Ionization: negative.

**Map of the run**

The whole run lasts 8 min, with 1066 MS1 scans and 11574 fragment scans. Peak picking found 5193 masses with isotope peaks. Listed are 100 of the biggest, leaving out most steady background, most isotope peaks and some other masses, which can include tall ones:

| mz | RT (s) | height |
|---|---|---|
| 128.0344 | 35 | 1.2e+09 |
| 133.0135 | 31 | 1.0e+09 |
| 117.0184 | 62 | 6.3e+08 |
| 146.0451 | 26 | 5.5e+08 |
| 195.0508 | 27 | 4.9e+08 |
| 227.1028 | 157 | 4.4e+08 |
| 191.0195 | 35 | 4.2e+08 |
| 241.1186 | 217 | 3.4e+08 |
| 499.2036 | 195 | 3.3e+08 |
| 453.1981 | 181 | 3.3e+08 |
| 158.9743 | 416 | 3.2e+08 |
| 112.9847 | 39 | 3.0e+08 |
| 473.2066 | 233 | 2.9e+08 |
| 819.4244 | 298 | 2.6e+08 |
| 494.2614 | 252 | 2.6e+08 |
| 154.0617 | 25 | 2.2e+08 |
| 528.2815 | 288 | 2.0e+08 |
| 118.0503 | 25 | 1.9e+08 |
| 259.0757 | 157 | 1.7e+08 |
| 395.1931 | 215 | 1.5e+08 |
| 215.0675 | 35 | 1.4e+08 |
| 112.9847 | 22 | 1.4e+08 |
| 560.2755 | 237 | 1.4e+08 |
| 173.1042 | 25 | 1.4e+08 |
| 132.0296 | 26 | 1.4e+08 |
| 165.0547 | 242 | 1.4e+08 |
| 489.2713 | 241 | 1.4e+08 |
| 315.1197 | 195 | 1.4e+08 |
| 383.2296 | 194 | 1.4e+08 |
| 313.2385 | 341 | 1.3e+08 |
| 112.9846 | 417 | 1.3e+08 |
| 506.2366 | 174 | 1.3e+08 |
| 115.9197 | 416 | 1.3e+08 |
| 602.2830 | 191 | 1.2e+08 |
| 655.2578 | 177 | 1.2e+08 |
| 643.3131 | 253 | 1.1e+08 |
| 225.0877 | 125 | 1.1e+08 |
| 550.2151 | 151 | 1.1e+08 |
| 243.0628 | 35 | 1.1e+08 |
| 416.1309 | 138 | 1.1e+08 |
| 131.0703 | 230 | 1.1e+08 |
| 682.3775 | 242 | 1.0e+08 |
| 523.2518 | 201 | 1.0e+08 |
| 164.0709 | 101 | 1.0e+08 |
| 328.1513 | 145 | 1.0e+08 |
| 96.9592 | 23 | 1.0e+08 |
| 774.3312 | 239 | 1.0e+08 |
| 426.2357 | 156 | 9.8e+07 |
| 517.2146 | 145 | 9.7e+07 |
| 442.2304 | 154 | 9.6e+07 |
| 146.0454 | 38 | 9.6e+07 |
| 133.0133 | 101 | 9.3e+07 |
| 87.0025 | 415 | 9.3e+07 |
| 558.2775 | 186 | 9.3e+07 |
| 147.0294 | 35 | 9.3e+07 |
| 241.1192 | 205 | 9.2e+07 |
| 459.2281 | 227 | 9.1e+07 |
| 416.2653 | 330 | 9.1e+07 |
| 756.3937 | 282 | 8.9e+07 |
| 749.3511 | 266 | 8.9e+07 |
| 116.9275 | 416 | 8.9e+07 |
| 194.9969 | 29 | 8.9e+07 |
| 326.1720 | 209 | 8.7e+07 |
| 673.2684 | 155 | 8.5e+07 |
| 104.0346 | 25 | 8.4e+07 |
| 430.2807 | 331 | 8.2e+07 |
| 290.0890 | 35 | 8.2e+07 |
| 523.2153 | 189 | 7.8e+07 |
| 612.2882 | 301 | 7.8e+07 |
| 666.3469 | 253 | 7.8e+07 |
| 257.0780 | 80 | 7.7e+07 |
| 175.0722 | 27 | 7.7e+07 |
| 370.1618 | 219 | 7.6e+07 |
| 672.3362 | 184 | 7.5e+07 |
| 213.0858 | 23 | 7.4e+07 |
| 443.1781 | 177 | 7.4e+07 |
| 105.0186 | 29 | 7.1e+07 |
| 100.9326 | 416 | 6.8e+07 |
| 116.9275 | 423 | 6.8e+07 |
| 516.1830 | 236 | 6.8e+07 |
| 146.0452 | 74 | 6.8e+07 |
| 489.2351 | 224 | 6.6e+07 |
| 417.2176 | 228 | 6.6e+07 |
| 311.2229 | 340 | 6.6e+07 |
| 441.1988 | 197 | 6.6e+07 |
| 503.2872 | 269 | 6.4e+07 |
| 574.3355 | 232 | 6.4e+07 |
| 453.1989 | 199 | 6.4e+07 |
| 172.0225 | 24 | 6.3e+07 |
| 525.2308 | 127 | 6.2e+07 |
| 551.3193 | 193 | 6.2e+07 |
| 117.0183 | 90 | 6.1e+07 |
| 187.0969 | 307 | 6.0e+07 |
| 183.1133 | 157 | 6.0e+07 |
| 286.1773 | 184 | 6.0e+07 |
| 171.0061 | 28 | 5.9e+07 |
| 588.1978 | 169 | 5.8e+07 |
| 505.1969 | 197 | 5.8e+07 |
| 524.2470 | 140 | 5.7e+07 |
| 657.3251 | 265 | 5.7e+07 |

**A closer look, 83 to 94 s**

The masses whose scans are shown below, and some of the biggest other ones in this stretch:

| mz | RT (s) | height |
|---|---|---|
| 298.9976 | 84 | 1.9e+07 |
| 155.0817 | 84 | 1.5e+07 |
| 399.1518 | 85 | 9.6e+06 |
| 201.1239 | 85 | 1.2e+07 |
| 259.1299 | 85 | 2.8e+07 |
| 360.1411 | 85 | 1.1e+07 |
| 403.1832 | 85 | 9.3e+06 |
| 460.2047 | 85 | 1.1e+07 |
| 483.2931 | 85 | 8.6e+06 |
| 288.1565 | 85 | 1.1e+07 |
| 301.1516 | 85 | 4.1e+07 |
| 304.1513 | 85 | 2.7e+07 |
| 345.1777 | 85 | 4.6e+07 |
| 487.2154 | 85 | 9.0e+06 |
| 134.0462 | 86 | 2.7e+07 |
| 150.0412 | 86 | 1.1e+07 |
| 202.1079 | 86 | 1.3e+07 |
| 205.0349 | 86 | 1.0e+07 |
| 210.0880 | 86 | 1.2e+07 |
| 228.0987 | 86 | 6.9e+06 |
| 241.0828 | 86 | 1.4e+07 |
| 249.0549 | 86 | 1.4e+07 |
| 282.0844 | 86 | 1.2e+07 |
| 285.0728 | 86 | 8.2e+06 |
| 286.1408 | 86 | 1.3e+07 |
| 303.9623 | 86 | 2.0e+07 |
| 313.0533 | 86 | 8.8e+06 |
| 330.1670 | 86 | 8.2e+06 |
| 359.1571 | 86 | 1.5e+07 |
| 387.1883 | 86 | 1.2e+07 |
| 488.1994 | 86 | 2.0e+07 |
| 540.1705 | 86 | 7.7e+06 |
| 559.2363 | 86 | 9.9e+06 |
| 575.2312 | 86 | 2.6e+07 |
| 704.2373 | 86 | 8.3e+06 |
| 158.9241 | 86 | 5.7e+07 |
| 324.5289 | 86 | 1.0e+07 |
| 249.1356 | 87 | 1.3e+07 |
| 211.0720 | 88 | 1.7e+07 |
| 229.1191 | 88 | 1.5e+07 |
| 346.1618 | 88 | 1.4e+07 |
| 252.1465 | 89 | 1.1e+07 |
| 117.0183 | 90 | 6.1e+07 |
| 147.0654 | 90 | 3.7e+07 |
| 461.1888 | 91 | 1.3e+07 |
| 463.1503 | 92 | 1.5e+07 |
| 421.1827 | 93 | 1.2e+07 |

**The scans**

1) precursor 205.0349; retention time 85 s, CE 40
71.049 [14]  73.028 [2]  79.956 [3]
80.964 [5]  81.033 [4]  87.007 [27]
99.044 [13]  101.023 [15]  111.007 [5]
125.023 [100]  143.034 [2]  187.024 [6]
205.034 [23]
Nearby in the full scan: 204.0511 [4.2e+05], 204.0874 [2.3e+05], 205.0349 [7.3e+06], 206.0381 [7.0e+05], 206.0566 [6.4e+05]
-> C7H10O7, seen as [M-H]-. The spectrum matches 2-methylcitrate, CC(C(=O)O)C(O)(CC(=O)O)C(=O)O (MSI level 2). Regioisomers cannot be ruled out by MS2. Compound class: Carboxylic acids and derivatives.
Peaks: 205.034 = C7H9O7- (precursor) | 125.023 = C6H5O3- (CH4O4 lost) | 101.023 = C4H5O3- | 99.044 = C5H7O2- | 87.007 = C3H3O3- | 81.033 = C5H5O- | 73.028 = C3H5O2- | 71.049 = C4H7O-

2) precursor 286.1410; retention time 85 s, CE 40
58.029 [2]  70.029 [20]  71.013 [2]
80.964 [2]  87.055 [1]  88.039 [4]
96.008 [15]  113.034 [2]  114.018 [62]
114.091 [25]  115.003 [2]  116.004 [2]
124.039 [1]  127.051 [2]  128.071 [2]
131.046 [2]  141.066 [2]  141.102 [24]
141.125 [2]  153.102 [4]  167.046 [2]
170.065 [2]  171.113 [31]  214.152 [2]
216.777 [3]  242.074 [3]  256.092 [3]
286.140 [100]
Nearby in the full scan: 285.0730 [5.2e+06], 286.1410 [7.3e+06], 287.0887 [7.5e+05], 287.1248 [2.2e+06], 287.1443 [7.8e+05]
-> Ion formula C12H20N3O5-; adduct and structure open. (p = 0.98).
Peaks: 286.140 = C12H20N3O5- (precursor) | 256.092 = C10H14N3O5- (C2H6 lost) | 171.113 = C8H15N2O2- | 153.102 = C8H13N2O- | 141.102 = C7H13N2O- | 114.091 = C6H12NO- | 114.018 = C4H4NO3- | 96.008 = C4H2NO2- | 88.039 = C3H6NO2- | 70.029 = C3H4NO-

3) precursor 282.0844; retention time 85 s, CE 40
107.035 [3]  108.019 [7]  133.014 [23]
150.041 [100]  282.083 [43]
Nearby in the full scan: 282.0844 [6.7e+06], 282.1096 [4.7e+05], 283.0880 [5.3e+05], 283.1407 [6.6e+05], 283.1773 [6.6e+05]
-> Guanosine, C10H13N5O5, [M-H]-, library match (level 2). SMILES N=c1nc(O)c2ncn(C3OC(CO)C(O)C3O)c2[nH]1 No standard was run, so an isomer is possible. (Nucleosides, nucleotides, and analogues > Purine nucleosides).
Peaks: 282.083 = C10H12N5O5- (precursor) | 150.041 = C5H4N5O- (piece *n1cnc2c(O)nc(=N)[nH]c21) | 108.019 = C4H2N3O-

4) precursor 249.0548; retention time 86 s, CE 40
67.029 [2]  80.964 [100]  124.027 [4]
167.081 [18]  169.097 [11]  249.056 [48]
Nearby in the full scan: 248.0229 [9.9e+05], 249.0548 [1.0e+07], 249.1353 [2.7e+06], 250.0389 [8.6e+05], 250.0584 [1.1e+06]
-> Likely formula C8H14N2O5S ([M-H]-, ion C8H13N2O5S-). (p = 0.99). Likely class: Carboxylic acids and derivatives.
Candidates for C8H14N2O5S [M-H]-, with the chance of each: CC(C)C1NC(=O)C(CS(=O)(=O)O)NC1=O (in silico): 0.16 | other: 0.84
Peaks: 169.097 = C8H13N2O2- (SO3 lost) | 167.081 = C8H11N2O2- (H2O3S lost) | 80.964 = HO3S-

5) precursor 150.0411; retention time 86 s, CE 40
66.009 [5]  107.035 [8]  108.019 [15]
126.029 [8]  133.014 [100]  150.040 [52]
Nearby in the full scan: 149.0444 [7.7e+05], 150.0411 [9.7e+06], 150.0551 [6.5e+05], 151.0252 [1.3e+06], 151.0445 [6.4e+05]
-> Elutes with scan 3, whose fragments include this mass, so it may be a piece broken off in the ion source. Going by this scan only: Level 2: guanine | C5H5N5O | [M-H]- | Nc1nc(=O)c2[nH]cnc2[nH]1. Compound class: Imidazopyrimidines.
Peaks: 150.040 = C5H4N5O- (precursor) | 108.019 = C4H2N3O- (CH2N2 lost) | 107.035 = C4H3N4- (HNCO lost)

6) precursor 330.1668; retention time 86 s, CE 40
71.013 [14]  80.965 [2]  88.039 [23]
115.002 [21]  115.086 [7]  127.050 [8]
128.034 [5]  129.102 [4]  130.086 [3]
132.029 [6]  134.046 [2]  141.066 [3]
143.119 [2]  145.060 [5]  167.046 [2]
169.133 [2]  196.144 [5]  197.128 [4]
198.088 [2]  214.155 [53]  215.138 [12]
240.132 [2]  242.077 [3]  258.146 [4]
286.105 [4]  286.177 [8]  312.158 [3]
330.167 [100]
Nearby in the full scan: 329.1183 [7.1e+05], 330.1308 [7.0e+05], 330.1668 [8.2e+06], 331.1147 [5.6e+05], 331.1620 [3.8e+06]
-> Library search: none. Candidate ion formulas, none certain: C14H24N3O6- 0.81. If C14H24N3O6-: assigned ions: 242.077 C9H12N3O5-, 240.132 C11H18N3O3-, 215.138 C10H19N2O3-, 214.155 C10H20N3O2-, 197.128 C10H17N2O2-, 196.144 C10H18N3O-, 167.046 C7H7N2O3-, 145.060 C5H9N2O3-, 141.066 C6H9N2O2-, 132.029 C4H6NO4-, 130.086 C6H12NO2-, 129.102 C6H13N2O-, 128.034 C5H6NO3-, 127.050 C5H7N2O2-, 115.086 C5H11N2O-, 115.002 C4H3O4-, 88.039 C3H6NO2-, 71.013 C3H3O2-.

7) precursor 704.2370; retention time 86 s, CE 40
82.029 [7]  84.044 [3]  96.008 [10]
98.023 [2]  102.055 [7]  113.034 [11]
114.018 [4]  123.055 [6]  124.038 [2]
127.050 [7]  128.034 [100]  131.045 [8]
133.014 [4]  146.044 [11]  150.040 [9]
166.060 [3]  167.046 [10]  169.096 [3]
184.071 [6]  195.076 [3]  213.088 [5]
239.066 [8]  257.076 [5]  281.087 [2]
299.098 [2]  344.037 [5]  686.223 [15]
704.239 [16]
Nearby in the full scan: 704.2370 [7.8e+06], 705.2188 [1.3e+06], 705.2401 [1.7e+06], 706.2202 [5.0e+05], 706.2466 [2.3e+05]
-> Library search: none. Candidate ion formulas, none certain: C38H34N5O9- 0.11. Mass differences fit H2O to 686.223. Small ions: 128.034 C5H6NO3-, 113.034 C4H5N2O2-, 102.055 C4H8NO2-, 96.008 C4H2NO2-.

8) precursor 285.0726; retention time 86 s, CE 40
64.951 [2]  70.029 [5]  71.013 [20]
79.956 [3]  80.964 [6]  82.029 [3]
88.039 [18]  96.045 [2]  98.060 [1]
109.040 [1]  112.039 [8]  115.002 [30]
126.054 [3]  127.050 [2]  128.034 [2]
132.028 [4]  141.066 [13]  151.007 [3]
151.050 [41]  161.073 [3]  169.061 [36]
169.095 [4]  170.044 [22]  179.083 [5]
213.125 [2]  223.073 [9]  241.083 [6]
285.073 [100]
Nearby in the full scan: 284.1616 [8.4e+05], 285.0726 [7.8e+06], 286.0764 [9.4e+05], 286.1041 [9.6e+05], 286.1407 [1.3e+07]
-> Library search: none. No confident formula. Small ions: 115.002 C4H3O4-, 88.039 C3H6NO2-, 82.029 C4H4NO-, 71.013 C3H3O2-, 70.029 C3H4NO-.

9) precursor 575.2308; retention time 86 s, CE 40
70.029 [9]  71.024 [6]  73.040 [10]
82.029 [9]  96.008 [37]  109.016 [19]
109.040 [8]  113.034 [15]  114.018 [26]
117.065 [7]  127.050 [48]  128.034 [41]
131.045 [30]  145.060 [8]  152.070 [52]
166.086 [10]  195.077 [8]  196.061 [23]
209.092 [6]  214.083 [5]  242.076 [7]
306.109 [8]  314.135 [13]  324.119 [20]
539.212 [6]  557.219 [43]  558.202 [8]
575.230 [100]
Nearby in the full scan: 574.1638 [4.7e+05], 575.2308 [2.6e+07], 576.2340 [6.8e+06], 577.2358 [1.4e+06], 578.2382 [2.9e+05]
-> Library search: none. Candidate ion formulas, none certain: C21H39N2O16- 0.51; C22H35N6O12- 0.14; C27H35N4O10- 0.13. If C21H39N2O16-: assigned product ions: 558.202 C21H36NO16-, 557.219 C21H37N2O15-, 314.135 C18H20NO4-, 306.109 C19H16NO3-, 209.092 C10H13N2O3-, 196.061 C9H10NO4-, 195.077 C9H11N2O3-, 166.086 C9H12NO2-, 152.070 C8H10NO2-, 145.060 C5H9N2O3-, 131.045 C4H7N2O3-, 128.034 C5H6NO3-, 127.050 C5H7N2O2-, 117.065 C4H9N2O2-, 114.018 C4H4NO3-, 113.034 C4H5N2O2-, 109.040 C5H5N2O-, 96.008 C4H2NO2-, 82.029 C4H4NO-, 73.040 C2H5N2O-, 71.024 C2H3N2O-, 70.029 C3H4NO-. Mass differences fit NH3 to 558.202, H2O to 557.219.

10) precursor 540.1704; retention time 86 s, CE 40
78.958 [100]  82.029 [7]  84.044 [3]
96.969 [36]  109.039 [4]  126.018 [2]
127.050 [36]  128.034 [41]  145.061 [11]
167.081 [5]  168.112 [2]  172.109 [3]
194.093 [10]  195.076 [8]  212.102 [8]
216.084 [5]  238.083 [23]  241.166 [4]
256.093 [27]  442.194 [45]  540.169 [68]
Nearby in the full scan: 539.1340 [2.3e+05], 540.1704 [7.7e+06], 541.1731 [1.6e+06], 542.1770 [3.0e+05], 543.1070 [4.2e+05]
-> Likely formula C18H32N5O12P ([M-H]-, ion C18H31N5O12P-). (p = 0.96). Likely class: Polypeptides.
Peaks: 540.169 = C18H31N5O12P- (precursor) | 442.194 = C18H28N5O8- (H3PO4 lost) | 212.102 = C9H14N3O3- | 167.081 = C8H11N2O2- | 145.061 = C5H9N2O3- | 128.034 = C5H6NO3- | 127.050 = C5H7N2O2- | 109.039 = C5H5N2O- | 96.969 = H2O4P- | 82.029 = C4H4NO- | 78.958 = O3P-

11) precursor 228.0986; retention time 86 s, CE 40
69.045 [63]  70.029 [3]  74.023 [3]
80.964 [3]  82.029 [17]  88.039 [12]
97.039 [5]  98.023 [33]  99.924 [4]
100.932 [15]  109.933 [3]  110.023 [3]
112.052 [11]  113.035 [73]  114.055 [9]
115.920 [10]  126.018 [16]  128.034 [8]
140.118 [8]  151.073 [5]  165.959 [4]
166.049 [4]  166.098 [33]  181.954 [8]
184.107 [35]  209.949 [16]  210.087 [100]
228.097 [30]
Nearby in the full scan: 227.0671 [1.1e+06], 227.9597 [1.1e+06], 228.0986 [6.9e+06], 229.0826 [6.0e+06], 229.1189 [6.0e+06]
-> Likely formula C9H15N3O4 ([M-H]-, ion C9H14N3O4-). (p = 0.94). Likely class: Carboxylic acids and derivatives.
Peaks: 228.097 = C9H14N3O4- (precursor) | 210.087 = C9H12N3O3- (H2O lost) | 184.107 = C8H14N3O2- (CO2 lost) | 166.098 = C8H12N3O- (CH2O3 lost) | 140.118 = C7H14N3- (C2O4 lost) | 128.034 = C5H6NO3- | 126.018 = C5H4NO3- | 114.055 = C5H8NO2- | 113.035 = C4H5N2O2- | 98.023 = C4H4NO2- | 97.039 = C4H5N2O- | 88.039 = C3H6NO2- | 82.029 = C4H4NO- | 69.045 = C3H5N2-

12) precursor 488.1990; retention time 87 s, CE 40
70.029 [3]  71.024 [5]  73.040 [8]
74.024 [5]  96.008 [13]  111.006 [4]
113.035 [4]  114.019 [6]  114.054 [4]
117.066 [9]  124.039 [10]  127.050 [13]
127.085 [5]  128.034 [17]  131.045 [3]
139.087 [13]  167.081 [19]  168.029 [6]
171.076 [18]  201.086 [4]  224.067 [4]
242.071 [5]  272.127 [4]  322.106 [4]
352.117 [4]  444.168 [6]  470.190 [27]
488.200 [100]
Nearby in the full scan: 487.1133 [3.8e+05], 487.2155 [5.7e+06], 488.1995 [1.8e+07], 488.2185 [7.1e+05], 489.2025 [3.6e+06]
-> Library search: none. Candidate ion formulas, none certain: C24H30N3O8- 0.10. Small ions: 128.034 C5H6NO3-, 114.019 C4H4NO3-, 96.008 C4H2NO2-, 74.024 C2H4NO2-, 73.040 C2H5N2O-, 71.024 C2H3N2O-, 70.029 C3H4NO-. Commonly read as 74.024 (glycinate), though other structures fit.

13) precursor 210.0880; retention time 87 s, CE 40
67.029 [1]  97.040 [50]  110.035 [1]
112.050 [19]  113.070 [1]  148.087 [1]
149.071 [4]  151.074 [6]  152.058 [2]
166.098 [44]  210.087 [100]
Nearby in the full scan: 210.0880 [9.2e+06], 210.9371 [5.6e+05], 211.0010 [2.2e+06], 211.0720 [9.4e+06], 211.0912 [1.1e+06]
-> Comes out with scan 11, and the two masses fit one molecule, C9H15N3O4, as [M-H]- there and [M-H-H2O]- here. That would make the ion C9H12N3O3-.
Peaks: 210.087 = C9H12N3O3- (precursor) | 166.098 = C8H12N3O- (CO2 lost) | 149.071 = C8H9N2O- (CH3NO2 lost) | 112.050 = C4H6N3O- (C5H6O2 lost) | 97.040 = C4H5N2O-

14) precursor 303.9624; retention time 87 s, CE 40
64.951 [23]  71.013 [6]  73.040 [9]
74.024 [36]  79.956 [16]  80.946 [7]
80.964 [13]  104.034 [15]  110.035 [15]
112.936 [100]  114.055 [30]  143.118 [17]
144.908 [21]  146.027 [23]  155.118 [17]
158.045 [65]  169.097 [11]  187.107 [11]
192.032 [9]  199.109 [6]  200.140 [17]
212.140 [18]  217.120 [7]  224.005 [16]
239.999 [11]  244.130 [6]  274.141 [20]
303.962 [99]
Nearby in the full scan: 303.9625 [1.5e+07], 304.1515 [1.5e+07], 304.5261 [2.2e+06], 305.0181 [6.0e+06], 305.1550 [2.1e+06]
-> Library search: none. No confident formula. Small ions: 74.024 C2H4NO2-, 73.040 C2H5N2O-, 71.013 C3H3O2-. Commonly read as 74.024 (glycinate), though other structures fit. The spectrum may be mixed.

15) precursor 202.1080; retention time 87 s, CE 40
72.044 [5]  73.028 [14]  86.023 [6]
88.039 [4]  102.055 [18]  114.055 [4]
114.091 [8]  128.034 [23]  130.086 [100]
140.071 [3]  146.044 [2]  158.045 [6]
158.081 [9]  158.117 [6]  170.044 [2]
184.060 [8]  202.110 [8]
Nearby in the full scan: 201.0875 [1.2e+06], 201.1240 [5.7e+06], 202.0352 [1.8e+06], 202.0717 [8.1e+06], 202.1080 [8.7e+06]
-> Ion formula C9H16NO4-; adduct and structure open. (p = 1.00). Likely class: Carboxylic acids and derivatives.
Peaks: 158.117 = C8H16NO2- (CO2 lost) | 158.081 = C7H12NO3- (C2H4O lost) | 158.045 = C6H8NO4- (C3H8 lost) | 130.086 = C6H12NO2- (C3H4O2 lost) | 128.034 = C5H6NO3- (C4H10O lost) | 114.091 = C6H12NO- (C3H4O3 lost) | 114.055 = C5H8NO2- (C4H8O2 lost) | 102.055 = C4H8NO2- | 88.039 = C3H6NO2- | 86.023 = C3H4NO2- | 73.028 = C3H5O2- | 72.044 = C3H6NO-

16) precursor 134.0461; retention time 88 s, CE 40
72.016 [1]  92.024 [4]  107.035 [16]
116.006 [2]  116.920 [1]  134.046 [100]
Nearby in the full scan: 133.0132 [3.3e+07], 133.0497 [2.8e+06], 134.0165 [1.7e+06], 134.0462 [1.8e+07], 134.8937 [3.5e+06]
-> Likely Adenine, Nc1nc[nH]c2ncnc1-2 or a close isomer (C5H5N5, [M-H]-). (p = 0.73).
Candidates for C5H5N5 [M-H]-, with the chance of each: Adenine, Nc1nc[nH]c2ncnc1-2: 0.46 | other: 0.54
Peaks: 134.046 = C5H4N5- (precursor) | 107.035 = C4H3N4- (HCN lost) | 92.024 = C4H2N3- (CH2N2 lost)

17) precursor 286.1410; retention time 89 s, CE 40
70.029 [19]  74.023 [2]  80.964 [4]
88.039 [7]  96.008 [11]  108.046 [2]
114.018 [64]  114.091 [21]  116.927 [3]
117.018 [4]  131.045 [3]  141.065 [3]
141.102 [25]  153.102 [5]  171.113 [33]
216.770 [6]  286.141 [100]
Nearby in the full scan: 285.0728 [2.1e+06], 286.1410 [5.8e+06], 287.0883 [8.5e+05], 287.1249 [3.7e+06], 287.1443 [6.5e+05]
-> Ion formula C12H20N3O5-; adduct and structure open. (p = 0.98).
Peaks: 286.141 = C12H20N3O5- (precursor) | 171.113 = C8H15N2O2- | 153.102 = C8H13N2O- | 141.102 = C7H13N2O- | 141.065 = C6H9N2O2- | 117.018 = C4H5O4- | 114.091 = C6H12NO- | 114.018 = C4H4NO3- | 96.008 = C4H2NO2- | 88.039 = C3H6NO2- | 70.029 = C3H4NO-

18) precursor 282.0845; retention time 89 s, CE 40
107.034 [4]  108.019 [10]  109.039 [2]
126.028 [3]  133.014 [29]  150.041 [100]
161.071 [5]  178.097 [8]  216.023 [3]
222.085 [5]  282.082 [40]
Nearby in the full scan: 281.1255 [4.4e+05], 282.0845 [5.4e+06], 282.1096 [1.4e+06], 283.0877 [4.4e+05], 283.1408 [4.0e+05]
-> Neutral formula C10H13N5O5 ([M-H]-); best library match Guanosine, SMILES N=c1nc(O)c2ncn(C3OC(CO)C(O)C3O)c2[nH]1. A positional isomer or stereoisomer could give the same spectrum. (Nucleosides, nucleotides, and analogues / Purine nucleosides).
Peaks: 282.082 = C10H12N5O5- (precursor) | 150.041 = C5H4N5O- (piece *n1cnc2c(O)nc(=N)[nH]c21) | 108.019 = C4H2N3O- | 107.034 = C3H7O4-

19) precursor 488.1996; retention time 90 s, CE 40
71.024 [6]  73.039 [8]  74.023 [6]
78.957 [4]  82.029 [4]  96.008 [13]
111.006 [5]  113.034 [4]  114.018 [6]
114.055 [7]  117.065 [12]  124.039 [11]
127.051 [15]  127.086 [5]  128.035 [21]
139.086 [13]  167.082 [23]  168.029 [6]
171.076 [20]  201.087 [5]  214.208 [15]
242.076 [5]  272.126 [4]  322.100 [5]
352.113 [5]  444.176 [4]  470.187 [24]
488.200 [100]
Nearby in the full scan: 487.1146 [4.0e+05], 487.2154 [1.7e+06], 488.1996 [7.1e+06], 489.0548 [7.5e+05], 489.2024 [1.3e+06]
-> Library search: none. Candidate ion formulas, none certain: C19H30N5O10- 0.34; C24H30N3O8- 0.25. Mass differences fit H2O to 470.187. Small ions: 128.035 C5H6NO3-, 117.065 C4H9N2O2-, 114.055 C5H8NO2-, 114.018 C4H4NO3-, 96.008 C4H2NO2-, 82.029 C4H4NO-, 74.023 C2H4NO2-, 73.039 C2H5N2O-, 71.024 C2H3N2O-. Commonly read as 74.023 (glycinate), though other structures fit.

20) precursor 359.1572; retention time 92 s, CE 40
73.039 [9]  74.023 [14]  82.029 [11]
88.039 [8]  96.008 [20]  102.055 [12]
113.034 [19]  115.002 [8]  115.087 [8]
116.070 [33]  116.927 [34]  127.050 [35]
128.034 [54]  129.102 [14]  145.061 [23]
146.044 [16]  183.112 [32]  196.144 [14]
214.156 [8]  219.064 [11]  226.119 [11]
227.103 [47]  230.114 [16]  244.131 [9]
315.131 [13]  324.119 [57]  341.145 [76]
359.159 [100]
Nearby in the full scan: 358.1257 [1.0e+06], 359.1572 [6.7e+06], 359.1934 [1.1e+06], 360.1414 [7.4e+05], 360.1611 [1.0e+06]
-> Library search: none. Candidate ion formulas, none certain: C14H23N4O7- 0.81. The first would be C14H24N4O7 as [M-H]-. If C14H23N4O7-: fragments: 341.145 C14H21N4O6-, 324.119 C14H18N3O6-, 227.103 C10H15N2O4-, 219.064 C12H11O4-, 196.144 C10H18N3O-, 183.112 C9H15N2O2-, 146.044 C5H8NO4-, 145.061 C5H9N2O3-, 129.102 C6H13N2O-, 128.034 C5H6NO3-, 127.050 C5H7N2O2-, 116.070 C5H10NO2-, 115.087 C5H11N2O-, 115.002 C4H3O4-, 113.034 C4H5N2O2-, 102.055 C4H8NO2-, 96.008 C4H2NO2-, 88.039 C3H6NO2-, 82.029 C4H4NO-, 74.023 C2H4NO2-, 73.039 C2H5N2O-. Mass differences fit H2O to 341.145, H2O + NH3 to 324.119, C5H7NO3 to 230.114.

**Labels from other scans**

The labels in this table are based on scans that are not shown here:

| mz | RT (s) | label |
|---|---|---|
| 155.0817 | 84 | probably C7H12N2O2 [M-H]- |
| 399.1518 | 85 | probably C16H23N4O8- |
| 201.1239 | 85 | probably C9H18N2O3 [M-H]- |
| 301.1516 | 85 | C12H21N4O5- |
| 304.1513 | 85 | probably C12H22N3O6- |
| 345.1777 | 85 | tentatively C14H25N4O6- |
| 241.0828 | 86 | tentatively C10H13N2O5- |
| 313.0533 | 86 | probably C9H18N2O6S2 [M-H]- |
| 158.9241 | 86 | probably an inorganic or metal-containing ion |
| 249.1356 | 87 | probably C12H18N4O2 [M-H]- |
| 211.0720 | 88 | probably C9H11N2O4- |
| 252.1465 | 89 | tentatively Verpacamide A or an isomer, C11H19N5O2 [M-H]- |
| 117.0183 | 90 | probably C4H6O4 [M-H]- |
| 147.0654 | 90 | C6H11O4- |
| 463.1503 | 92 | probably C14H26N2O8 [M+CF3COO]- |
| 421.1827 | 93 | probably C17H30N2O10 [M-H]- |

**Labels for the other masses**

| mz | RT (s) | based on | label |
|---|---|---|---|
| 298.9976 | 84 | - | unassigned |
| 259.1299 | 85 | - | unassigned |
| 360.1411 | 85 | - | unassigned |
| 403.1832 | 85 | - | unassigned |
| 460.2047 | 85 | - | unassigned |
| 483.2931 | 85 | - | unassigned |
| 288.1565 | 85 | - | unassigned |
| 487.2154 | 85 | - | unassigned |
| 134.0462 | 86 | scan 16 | likely Adenine or an isomer, C5H5N5 [M-H]- |
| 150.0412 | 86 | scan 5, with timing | putatively guanine, C5H5N5O [M-H]-, though it may just be an in-source fragment of the molecule that gives 282.0844 (putatively Guanosine) |
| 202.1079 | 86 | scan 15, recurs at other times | C9H16NO4- (perhaps background, or a peak's tail) |
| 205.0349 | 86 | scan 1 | putatively 2-methylcitrate, C7H10O7 [M-H]- |
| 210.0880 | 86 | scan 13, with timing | probably [M-H-H2O]- of the molecule that gives 228.0987 (C9H15N3O4) |
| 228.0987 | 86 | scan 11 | probably C9H15N3O4 [M-H]- |
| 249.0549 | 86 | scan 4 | probably C8H14N2O5S [M-H]- |
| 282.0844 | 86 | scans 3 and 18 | putatively Guanosine, C10H13N5O5 [M-H]- |
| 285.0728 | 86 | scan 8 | unassigned |
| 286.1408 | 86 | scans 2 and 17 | C12H20N3O5- |
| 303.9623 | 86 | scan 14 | unassigned |
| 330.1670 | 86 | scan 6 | unassigned |
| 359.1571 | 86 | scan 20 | unassigned |
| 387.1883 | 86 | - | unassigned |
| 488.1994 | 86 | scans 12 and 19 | unassigned |
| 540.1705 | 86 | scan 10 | probably C18H32N5O12P [M-H]- |
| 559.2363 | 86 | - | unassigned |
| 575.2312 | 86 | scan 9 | unassigned |
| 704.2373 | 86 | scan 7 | unassigned |
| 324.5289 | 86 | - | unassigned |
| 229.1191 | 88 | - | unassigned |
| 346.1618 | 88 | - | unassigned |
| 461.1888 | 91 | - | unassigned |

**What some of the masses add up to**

- At 86 s, 2 masses probably come from one molecule, C9H15N3O4: 228.0987 [M-H]- and 210.0880 [M-H-H2O]-.